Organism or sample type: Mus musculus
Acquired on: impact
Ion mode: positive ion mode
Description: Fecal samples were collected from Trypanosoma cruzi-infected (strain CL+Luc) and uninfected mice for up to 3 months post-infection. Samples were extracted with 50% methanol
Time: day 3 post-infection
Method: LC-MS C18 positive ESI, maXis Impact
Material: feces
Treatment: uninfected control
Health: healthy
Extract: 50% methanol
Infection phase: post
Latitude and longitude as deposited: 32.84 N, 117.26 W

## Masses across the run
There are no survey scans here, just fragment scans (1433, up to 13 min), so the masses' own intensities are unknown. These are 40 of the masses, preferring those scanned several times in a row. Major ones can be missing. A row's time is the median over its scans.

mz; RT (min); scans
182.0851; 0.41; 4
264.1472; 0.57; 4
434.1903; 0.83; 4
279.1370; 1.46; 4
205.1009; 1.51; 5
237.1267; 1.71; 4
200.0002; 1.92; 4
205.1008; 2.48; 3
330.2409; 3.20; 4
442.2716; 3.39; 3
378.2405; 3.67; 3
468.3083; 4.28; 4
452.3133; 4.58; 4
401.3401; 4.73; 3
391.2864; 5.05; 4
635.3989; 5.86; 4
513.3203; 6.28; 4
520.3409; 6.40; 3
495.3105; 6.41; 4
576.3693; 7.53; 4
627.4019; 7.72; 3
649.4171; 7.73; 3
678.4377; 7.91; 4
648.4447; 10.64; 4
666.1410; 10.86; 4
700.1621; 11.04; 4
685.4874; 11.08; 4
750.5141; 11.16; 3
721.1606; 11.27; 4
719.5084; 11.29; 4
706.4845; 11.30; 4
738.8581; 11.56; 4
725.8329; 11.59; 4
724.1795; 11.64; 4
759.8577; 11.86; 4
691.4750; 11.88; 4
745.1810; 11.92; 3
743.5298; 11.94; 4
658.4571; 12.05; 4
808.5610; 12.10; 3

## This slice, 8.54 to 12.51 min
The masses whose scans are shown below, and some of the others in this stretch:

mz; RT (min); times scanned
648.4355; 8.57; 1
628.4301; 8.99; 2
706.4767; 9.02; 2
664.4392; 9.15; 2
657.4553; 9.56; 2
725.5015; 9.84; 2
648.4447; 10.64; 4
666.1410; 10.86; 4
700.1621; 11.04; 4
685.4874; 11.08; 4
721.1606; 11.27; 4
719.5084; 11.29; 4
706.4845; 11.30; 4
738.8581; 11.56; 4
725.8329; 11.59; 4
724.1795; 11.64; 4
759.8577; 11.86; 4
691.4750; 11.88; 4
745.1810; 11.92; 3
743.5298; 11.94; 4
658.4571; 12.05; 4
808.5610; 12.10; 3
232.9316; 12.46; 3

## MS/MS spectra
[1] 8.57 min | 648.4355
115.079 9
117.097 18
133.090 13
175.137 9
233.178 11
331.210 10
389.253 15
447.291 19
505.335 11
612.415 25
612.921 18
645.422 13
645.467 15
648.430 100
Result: Tentative composition C33H62NO11+. This spectrum alone may not be enough to confirm it.

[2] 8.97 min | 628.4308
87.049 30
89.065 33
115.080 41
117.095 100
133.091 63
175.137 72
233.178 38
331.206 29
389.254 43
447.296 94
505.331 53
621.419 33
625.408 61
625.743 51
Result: Reads as siloxane background ion. This scan alone may not settle the call. Estimated probability 0.93.

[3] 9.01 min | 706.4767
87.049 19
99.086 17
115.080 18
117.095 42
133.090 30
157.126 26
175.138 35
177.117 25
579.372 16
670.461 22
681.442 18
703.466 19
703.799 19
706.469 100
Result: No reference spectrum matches. No formula scored well. Losses from the precursor: 2 H2O to 670.461.

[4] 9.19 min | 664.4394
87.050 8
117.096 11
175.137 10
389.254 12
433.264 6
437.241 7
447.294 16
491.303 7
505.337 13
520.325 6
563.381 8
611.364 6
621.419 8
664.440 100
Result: Tentative composition C30H66NO12S+. This spectrum alone may not be enough to confirm it.

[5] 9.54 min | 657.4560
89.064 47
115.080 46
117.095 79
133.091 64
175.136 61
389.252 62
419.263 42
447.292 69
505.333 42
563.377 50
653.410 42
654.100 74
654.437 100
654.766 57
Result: Tentative composition C34H66NaO10+. This spectrum alone may not be enough to confirm it. Much of the strong signal is not assigned to this ion.

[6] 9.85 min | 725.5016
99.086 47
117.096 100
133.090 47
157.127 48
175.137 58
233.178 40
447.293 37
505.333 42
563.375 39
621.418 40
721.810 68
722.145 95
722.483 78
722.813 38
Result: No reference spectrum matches. No formula scored well.

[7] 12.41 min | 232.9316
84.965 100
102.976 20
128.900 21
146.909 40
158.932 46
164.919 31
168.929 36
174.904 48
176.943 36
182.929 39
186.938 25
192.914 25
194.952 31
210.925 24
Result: Reads as inorganic or metal-containing ion. Estimated probability 0.80.

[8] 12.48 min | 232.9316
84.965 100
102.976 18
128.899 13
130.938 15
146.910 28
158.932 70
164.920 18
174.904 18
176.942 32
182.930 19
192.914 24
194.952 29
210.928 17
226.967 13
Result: Reads as inorganic or metal-containing ion. Estimated probability 0.80.

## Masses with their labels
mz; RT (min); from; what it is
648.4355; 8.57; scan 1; tentatively C33H62NO11+
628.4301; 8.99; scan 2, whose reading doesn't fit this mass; unknown
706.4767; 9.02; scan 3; unknown
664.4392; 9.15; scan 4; tentatively C30H66NO12S+, in a PEG-type series, so probably a contaminant
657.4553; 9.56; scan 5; tentatively C34H66NaO10+ (the spectrum may be mixed), in a PEG-type series, so probably a contaminant
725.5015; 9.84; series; probably a PEG-type polymer or detergent, one of a series 44.026 Da apart in neutral mass
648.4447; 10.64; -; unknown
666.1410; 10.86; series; probably a PEG-type polymer or detergent, one of a series 44.026 Da apart in neutral mass
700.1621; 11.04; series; probably a PEG-type polymer or detergent, one of a series 44.026 Da apart in neutral mass
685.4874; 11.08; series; probably a PEG-type polymer or detergent, one of a series 44.026 Da apart in neutral mass
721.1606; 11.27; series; probably a PEG-type polymer or detergent, one of a series 44.026 Da apart in neutral mass
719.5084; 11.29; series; probably a PEG-type polymer or detergent, one of a series 44.026 Da apart in neutral mass
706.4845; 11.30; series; probably a PEG-type polymer or detergent, one of a series 44.026 Da apart in neutral mass
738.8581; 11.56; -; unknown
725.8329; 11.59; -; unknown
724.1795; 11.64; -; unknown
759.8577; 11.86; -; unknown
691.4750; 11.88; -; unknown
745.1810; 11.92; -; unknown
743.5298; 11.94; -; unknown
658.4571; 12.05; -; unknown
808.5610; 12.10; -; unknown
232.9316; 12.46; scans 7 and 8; probably an inorganic or metal-containing ion